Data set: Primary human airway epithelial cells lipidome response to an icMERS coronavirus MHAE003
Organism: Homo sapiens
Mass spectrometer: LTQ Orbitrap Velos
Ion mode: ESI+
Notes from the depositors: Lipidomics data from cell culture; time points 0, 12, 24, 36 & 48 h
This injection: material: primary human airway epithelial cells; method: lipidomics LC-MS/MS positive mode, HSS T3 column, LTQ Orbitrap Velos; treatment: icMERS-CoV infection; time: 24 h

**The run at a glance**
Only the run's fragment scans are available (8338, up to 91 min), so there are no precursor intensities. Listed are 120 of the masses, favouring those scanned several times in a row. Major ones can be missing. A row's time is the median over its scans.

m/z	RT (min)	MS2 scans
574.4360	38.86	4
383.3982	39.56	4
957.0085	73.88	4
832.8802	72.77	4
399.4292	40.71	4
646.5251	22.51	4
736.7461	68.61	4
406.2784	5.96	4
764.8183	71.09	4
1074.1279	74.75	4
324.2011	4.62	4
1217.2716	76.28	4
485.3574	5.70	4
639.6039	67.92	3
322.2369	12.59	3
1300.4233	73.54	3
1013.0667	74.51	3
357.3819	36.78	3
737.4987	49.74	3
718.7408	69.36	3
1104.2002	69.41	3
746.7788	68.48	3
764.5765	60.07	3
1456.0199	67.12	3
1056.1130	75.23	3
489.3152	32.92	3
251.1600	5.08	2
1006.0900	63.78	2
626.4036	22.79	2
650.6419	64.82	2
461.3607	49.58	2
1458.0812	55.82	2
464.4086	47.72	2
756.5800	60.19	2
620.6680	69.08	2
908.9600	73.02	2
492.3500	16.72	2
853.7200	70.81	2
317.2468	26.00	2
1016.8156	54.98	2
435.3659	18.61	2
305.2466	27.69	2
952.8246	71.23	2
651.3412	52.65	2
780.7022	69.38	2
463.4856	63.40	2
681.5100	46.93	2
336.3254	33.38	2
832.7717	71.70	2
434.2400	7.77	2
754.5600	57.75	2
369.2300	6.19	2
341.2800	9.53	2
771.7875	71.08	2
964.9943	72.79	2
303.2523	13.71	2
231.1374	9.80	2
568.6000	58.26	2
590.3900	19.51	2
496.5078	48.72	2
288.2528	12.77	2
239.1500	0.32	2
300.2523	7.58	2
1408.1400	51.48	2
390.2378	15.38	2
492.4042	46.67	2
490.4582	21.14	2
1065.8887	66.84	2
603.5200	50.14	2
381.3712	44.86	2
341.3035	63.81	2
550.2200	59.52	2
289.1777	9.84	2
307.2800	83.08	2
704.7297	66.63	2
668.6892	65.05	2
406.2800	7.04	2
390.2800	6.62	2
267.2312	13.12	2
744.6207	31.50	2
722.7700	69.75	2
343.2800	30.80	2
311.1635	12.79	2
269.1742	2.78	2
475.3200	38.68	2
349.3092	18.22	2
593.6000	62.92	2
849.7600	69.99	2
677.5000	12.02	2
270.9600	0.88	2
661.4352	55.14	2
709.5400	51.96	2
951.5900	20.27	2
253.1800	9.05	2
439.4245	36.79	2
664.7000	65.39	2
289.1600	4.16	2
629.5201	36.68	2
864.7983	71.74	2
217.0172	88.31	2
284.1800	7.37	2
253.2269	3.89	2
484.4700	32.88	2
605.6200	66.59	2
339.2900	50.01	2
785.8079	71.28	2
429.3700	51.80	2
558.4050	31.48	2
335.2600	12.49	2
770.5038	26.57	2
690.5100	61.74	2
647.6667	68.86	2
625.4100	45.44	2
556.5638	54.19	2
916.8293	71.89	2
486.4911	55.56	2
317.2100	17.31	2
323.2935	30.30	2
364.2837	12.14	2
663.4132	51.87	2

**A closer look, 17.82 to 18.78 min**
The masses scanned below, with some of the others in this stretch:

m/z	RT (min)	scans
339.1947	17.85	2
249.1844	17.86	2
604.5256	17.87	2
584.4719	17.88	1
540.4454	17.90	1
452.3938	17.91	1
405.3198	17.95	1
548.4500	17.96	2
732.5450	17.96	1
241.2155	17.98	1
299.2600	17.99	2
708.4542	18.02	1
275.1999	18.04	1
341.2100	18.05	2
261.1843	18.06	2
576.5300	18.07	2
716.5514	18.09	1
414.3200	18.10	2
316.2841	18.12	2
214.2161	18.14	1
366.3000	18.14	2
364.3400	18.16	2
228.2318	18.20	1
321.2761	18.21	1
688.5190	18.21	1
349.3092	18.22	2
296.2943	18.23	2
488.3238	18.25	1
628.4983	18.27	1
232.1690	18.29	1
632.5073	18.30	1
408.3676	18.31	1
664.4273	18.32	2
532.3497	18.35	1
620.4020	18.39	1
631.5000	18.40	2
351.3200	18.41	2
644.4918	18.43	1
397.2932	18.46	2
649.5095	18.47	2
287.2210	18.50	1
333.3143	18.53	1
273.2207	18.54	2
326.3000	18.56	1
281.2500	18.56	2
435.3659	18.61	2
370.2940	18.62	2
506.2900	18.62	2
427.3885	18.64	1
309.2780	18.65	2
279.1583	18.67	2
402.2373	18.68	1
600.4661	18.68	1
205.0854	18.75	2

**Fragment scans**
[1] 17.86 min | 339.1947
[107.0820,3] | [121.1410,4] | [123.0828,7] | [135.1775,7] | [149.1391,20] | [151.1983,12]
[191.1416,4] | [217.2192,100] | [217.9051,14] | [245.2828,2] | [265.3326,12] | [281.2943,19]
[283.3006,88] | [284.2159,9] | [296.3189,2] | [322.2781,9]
Ion formula C22H27O3+; adduct and structure open. A better scan would help confirm this. Some main peaks are unassigned, so the spectrum may be mixed.

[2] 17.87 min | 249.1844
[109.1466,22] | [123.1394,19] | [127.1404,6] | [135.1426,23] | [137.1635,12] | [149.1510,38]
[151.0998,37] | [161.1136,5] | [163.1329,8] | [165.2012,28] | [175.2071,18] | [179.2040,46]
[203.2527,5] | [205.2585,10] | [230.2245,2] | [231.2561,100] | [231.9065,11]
Ion formula C16H25O2+; adduct and structure open. A better scan would help confirm this. Some main peaks are unassigned, so the spectrum may be mixed.

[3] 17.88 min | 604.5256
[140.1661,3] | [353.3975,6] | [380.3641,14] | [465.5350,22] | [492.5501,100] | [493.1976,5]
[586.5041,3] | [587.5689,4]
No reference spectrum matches. Formula candidates: C38H70NO4+, score 0.41.

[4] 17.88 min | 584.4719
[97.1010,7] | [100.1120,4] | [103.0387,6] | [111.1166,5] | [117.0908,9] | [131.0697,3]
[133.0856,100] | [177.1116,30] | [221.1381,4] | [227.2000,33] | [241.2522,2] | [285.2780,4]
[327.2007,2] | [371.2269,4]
[M+NH4]+ of C30H62O9; a weak lead is CCCCCCCCCCCCCCOCCOCCOCCOCCOCCOCCOCCOCCO or something close to it.
Peak formulas, by exact mass:
227.2000 C14H27O2+
177.1116 C8H17O4+
133.0856 C6H13O3+
117.0908 C6H13O2+
111.1166 C8H15+
103.0387 C4H7O3+
97.1010 C7H13+
Structure candidates for C30H62O9 [M+NH4]+, most likely first:
CCCCCCCCCCCCCCOCCOCCOCCOCCOCCOCCOCCOCCO: 34%
something else: 66%

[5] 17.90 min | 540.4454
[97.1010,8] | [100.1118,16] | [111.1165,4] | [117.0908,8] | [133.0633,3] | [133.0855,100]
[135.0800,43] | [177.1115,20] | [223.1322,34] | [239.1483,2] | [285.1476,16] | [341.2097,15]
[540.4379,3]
C28H62NO8+; most likely C28H58O8 as [M+NH4]+. No structure assigned.
Peak formulas, by exact mass:
223.1322 C13H19O3+
135.0800 C9H11O+
117.0908 C6H13O2+
97.1010 C7H13+
Structure candidates for C28H58O8 [M+NH4]+, most likely first:
CCCCCCCCCCCCCCOCCOCCOCCOCCOCCOCCOCCO: 21%
something else: 79%

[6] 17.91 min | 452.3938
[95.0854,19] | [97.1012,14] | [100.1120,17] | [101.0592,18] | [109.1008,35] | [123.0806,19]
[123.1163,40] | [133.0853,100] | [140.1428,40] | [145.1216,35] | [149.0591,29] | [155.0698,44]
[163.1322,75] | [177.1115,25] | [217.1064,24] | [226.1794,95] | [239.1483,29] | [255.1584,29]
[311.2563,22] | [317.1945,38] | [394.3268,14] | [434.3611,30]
Tentative composition C24H54NO6+.
Peak formulas, by exact mass:
239.1483 C10H23O6+
226.1794 C13H24NO2+
163.1322 C8H19O3+
155.0698 C8H11O3+
145.1216 C8H17O2+
123.1163 C9H15+
123.0806 C8H11O+
109.1008 C8H13+
101.0592 C5H9O2+
97.1012 C7H13+
95.0854 C7H11+

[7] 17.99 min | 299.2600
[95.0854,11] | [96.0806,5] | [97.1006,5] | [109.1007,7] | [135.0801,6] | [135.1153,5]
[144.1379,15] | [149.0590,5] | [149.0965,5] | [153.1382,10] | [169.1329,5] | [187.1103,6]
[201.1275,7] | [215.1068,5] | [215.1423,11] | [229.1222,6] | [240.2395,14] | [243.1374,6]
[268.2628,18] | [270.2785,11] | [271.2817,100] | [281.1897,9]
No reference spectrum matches. No formula scored well. By mass alone: 96.0806 C6H10N+, 95.0854 C7H11+.

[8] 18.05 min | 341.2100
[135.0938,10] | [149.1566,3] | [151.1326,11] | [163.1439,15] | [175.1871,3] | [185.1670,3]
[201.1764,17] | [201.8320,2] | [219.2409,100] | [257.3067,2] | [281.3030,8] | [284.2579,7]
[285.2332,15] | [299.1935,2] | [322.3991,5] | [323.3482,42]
Ion formula C22H29O3+; adduct and structure open. A better scan would help confirm this. Some main peaks are unassigned, so the spectrum may be mixed.

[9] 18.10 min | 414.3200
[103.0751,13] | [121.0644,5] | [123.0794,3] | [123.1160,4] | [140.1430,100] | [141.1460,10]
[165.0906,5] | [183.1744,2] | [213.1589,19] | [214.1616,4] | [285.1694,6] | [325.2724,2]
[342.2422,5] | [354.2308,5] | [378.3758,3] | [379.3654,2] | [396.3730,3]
Tentative composition C23H44NO5+. A better scan would help confirm this.
Peak formulas, by exact mass:
285.1694 C15H25O5+
165.0906 C10H13O2+
140.1430 C9H18N+
121.0644 C8H9O+
103.0751 C5H11O2+

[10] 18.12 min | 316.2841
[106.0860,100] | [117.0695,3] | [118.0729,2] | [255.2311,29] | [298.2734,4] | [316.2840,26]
Likely N,N-bis(2-hydroxyethyl)tetradecanamide, CCCCCCCCCCCCCC(=O)N(CCO)CCO or a close isomer (C18H37NO3, [M+H]+). Likely class: Fatty Acyls.
Peak formulas, by exact mass:
316.2840 precursor
298.2734 C18H36NO2+ (H2O lost)
255.2311 C16H31O2+ (C2H7NO lost)
106.0860 C4H12NO2+

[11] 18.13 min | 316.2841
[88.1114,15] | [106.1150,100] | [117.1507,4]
Tentative composition C18H38NO3+. Some main peaks are unassigned, so the spectrum may be mixed.

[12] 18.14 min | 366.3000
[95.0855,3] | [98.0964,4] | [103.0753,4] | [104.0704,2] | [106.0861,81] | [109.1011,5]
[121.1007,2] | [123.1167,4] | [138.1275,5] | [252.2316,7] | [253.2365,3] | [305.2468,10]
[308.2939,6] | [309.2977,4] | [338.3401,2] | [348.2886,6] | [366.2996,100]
A weak lead: FA 18:3 amide of diethanolamine, C22H39NO3, [M+H]+.
Peak formulas, by exact mass:
366.2996 precursor
348.2886 C22H38NO2+ (H2O lost)
308.2939 C20H38NO+ (C2H2O2 lost)
305.2468 C20H33O2+ (C2H7NO lost)
252.2316 C16H30NO+
138.1275 C9H16N+
123.1167 C9H15+
109.1011 C8H13+
106.0861 C4H12NO2+
103.0753 C5H11O2+
98.0964 C6H12N+

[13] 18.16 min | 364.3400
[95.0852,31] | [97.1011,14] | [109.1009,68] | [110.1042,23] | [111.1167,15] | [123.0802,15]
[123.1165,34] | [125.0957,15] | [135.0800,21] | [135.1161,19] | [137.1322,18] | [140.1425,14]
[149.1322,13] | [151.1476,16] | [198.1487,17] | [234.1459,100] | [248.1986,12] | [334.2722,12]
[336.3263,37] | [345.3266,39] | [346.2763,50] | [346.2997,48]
Tentative composition C20H46NO4+. This spectrum alone may not be enough to confirm it.

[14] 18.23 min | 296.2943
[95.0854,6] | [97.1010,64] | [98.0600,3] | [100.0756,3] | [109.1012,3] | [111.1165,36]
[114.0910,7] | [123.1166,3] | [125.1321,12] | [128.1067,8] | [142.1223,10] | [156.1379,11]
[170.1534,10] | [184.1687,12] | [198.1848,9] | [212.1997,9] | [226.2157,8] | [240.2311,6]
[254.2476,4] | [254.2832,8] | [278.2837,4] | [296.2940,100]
C19H38NO+; most likely C19H37NO as [M+H]+. No structure assigned.
Peak formulas, by exact mass:
296.2940 precursor
278.2837 C19H36N+ (H2O lost)
254.2832 C17H36N+ (C2H2O lost)
254.2476 C16H32NO+ (C3H6 lost)
240.2311 C15H30NO+ (C4H8 lost)
226.2157 C14H28NO+ (C5H10 lost)
212.1997 C13H26NO+ (C6H12 lost)
198.1848 C12H24NO+ (C7H14 lost)
184.1687 C11H22NO+
170.1534 C10H20NO+
156.1379 C9H18NO+
142.1223 C8H16NO+
128.1067 C7H14NO+
125.1321 C9H17+
123.1166 C9H15+
114.0910 C6H12NO+
111.1165 C8H15+
109.1012 C8H13+
100.0756 C5H10NO+
98.0600 C5H8NO+
97.1010 C7H13+
95.0854 C7H11+

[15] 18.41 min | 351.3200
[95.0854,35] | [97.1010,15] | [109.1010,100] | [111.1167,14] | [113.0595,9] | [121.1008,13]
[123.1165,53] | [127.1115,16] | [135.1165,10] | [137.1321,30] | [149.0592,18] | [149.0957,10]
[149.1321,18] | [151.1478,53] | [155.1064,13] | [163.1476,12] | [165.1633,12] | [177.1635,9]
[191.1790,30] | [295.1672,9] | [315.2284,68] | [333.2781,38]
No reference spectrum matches. No formula scored well. By mass alone: 151.1478 C11H19+, 149.1321 C11H17+, 137.1321 C10H17+, 135.1165 C10H15+, 123.1165 C9H15+, 121.1008 C9H13+, 111.1167 C8H15+, 109.1010 C8H13+, 97.1010 C7H13+, 95.0854 C7H11+.

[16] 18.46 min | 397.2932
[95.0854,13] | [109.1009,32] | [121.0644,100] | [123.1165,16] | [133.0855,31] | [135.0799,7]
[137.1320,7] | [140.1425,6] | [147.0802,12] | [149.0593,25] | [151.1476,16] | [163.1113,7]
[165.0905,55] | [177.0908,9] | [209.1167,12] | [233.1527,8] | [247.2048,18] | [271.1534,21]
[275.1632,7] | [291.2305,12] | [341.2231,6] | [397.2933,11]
[M+H]+ of C23H40O5; a weak lead is nonoxynol 4, CCCCCCCCCc1ccc(OCCOCCOCCOCCO)cc1 or something close to it.
Peak formulas, by exact mass:
397.2933 precursor
291.2305 C19H31O2+
271.1534 C14H23O5+
247.2048 C17H27O+
209.1167 C12H17O3+
177.0908 C11H13O2+
165.0905 C10H13O2+
163.1113 C11H15O+
151.1476 C11H19+
149.0593 C9H9O2+
147.0802 C10H11O+
137.1320 C10H17+
135.0799 C9H11O+
123.1165 C9H15+
121.0644 C8H9O+
109.1009 C8H13+
95.0854 C7H11+
Structure candidates for C23H40O5 [M+H]+, most likely first:
nonoxynol 4, CCCCCCCCCc1ccc(OCCOCCOCCOCCO)cc1: 8%
CCCCCCC(C)(C)c1ccc(OCCOCCOCCOCCO)cc1: 6%
something else: 86%

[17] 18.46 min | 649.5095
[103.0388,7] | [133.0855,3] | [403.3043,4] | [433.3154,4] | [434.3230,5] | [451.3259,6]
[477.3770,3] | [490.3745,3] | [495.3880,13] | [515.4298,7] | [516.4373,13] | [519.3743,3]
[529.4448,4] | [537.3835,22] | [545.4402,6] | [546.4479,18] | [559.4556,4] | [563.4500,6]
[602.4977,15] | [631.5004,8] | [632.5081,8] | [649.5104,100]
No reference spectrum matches. No formula scored well. Mass differences fit H2O to 631.5004. By mass alone: 103.0388 C4H7O3+.

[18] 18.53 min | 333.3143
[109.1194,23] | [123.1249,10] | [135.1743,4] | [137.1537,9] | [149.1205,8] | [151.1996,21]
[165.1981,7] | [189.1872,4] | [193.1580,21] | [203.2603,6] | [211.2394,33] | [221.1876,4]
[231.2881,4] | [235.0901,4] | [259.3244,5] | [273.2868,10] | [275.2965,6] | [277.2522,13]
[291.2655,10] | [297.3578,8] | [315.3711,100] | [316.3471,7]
Tentative composition C23H41O+. This ion alone may not settle the call. Some main peaks are unassigned, so the spectrum may be mixed.

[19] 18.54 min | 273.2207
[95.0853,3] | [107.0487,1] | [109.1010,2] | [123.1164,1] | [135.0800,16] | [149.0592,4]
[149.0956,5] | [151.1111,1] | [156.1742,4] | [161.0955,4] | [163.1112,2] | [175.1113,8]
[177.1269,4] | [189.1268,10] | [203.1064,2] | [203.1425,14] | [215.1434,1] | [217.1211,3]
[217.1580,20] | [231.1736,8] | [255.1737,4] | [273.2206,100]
C19H29O+; most likely C19H28O as [M+H]+. No structure assigned. Likely class: Prenol lipids.
Peak formulas, by exact mass:
273.2206 precursor
231.1736 C16H23O+ (C3H6 lost)
217.1580 C15H21O+ (C4H8 lost)
215.1434 C15H19O+ (C4H10 lost)
203.1425 C14H19O+ (C5H10 lost)
189.1268 C13H17O+ (C6H12 lost)
177.1269 C12H17O+ (C7H12 lost)
175.1113 C12H15O+ (C7H14 lost)
163.1112 C11H15O+
161.0955 C11H13O+
151.1111 C10H15O+
149.0956 C10H13O+
135.0800 C9H11O+
123.1164 C9H15+
109.1010 C8H13+
107.0487 C7H7O+
95.0853 C7H11+

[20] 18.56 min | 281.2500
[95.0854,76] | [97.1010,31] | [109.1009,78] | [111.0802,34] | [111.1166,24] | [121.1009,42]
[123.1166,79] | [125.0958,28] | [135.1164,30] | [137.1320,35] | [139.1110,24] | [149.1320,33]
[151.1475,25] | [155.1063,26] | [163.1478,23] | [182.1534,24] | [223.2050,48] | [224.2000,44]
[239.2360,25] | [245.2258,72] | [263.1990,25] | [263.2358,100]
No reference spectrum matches. No formula scored well.

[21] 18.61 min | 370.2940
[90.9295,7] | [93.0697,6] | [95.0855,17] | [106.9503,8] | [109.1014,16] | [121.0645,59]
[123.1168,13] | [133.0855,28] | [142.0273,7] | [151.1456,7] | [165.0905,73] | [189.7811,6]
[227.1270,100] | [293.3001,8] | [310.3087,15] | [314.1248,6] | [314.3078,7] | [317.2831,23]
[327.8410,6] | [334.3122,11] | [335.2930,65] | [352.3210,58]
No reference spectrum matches. No formula scored well. By mass alone: 123.1168 C9H15+, 109.1014 C8H13+, 95.0855 C7H11+, 93.0697 C7H9+.

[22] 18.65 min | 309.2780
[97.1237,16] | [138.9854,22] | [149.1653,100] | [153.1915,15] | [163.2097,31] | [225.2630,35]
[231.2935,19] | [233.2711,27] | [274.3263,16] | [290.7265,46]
Ion formula C20H37O2+; adduct and structure open. A better scan would help confirm this. Some main peaks are unassigned, so the spectrum may be mixed.

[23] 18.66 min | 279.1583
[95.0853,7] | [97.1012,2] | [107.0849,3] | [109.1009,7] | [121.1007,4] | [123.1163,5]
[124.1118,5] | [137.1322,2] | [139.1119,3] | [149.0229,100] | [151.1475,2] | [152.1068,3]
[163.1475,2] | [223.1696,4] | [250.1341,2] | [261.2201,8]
C16H23O4+; most likely C16H22O4 as [M+H]+. No structure assigned.
Peak formulas, by exact mass:
223.1696 C14H23O2+ (C2O2 lost)
149.0229 C8H5O3+
123.1163 C9H15+
109.1009 C8H13+
95.0853 C7H11+

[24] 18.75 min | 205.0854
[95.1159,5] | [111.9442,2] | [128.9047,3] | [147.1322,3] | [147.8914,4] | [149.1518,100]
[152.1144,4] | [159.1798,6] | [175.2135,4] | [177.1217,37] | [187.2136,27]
Ion formula C12H13O3+; adduct and structure open. A better scan would help confirm this. Some main peaks are unassigned, so the spectrum may be mixed.

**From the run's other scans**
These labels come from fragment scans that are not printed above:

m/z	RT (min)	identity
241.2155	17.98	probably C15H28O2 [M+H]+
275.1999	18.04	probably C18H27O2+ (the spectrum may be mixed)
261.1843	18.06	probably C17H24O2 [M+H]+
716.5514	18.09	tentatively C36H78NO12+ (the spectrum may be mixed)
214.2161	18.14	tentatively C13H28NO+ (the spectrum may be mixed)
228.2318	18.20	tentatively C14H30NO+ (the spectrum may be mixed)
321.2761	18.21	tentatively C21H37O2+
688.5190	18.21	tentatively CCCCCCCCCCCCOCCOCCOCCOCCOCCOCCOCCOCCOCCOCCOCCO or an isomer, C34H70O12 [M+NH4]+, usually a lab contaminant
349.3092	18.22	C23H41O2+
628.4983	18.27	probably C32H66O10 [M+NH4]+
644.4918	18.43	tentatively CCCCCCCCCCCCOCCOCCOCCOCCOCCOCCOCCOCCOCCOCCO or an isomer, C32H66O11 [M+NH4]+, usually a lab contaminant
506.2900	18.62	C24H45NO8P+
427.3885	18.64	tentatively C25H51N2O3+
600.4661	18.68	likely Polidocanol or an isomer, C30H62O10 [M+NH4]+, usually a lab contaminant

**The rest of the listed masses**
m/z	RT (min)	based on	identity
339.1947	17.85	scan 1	probably C22H27O3+ (the spectrum may be mixed)
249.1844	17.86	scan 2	probably C16H25O2+ (the spectrum may be mixed)
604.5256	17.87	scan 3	unassigned
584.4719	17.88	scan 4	tentatively CCCCCCCCCCCCCCOCCOCCOCCOCCOCCOCCOCCOCCO or an isomer, C30H62O9 [M+NH4]+, usually a lab contaminant
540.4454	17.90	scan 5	probably C28H58O8 [M+NH4]+
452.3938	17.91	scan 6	tentatively C24H54NO6+
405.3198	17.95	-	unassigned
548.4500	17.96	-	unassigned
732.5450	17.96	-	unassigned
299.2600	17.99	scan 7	unassigned
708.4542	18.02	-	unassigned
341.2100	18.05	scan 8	probably C22H29O3+ (the spectrum may be mixed)
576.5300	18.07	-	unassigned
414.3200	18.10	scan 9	tentatively C23H44NO5+
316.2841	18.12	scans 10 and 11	likely N,N-bis(2-hydroxyethyl)tetradecanamide or an isomer, C18H37NO3 [M+H]+, usually a lab contaminant
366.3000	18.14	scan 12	tentatively FA 18:3 amide of diethanolamine, C22H39NO3 [M+H]+, usually a lab contaminant
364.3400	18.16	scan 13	tentatively C20H46NO4+
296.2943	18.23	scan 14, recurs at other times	probably C19H37NO [M+H]+ (perhaps background, or a peak's tail)
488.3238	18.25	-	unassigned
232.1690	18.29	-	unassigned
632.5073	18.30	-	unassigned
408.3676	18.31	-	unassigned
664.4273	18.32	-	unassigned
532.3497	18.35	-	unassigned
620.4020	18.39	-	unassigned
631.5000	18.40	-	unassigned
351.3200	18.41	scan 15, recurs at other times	unassigned (perhaps background, or a peak's tail)
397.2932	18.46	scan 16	tentatively nonoxynol 4 or an isomer, C23H40O5 [M+H]+, usually a lab contaminant
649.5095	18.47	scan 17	unassigned
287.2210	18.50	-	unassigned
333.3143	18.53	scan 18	tentatively C23H41O+ (the spectrum may be mixed)
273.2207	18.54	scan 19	probably C19H28O [M+H]+
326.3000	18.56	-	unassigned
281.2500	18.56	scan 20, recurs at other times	unassigned (perhaps background, or a peak's tail)
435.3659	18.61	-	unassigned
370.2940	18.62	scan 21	unassigned
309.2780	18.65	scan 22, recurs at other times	probably C20H37O2+ (the spectrum may be mixed) (perhaps background, or a peak's tail)
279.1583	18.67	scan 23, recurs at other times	probably C16H22O4 [M+H]+ (perhaps background, or a peak's tail)
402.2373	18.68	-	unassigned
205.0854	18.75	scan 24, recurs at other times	probably C12H13O3+ (the spectrum may be mixed) (perhaps background, or a peak's tail)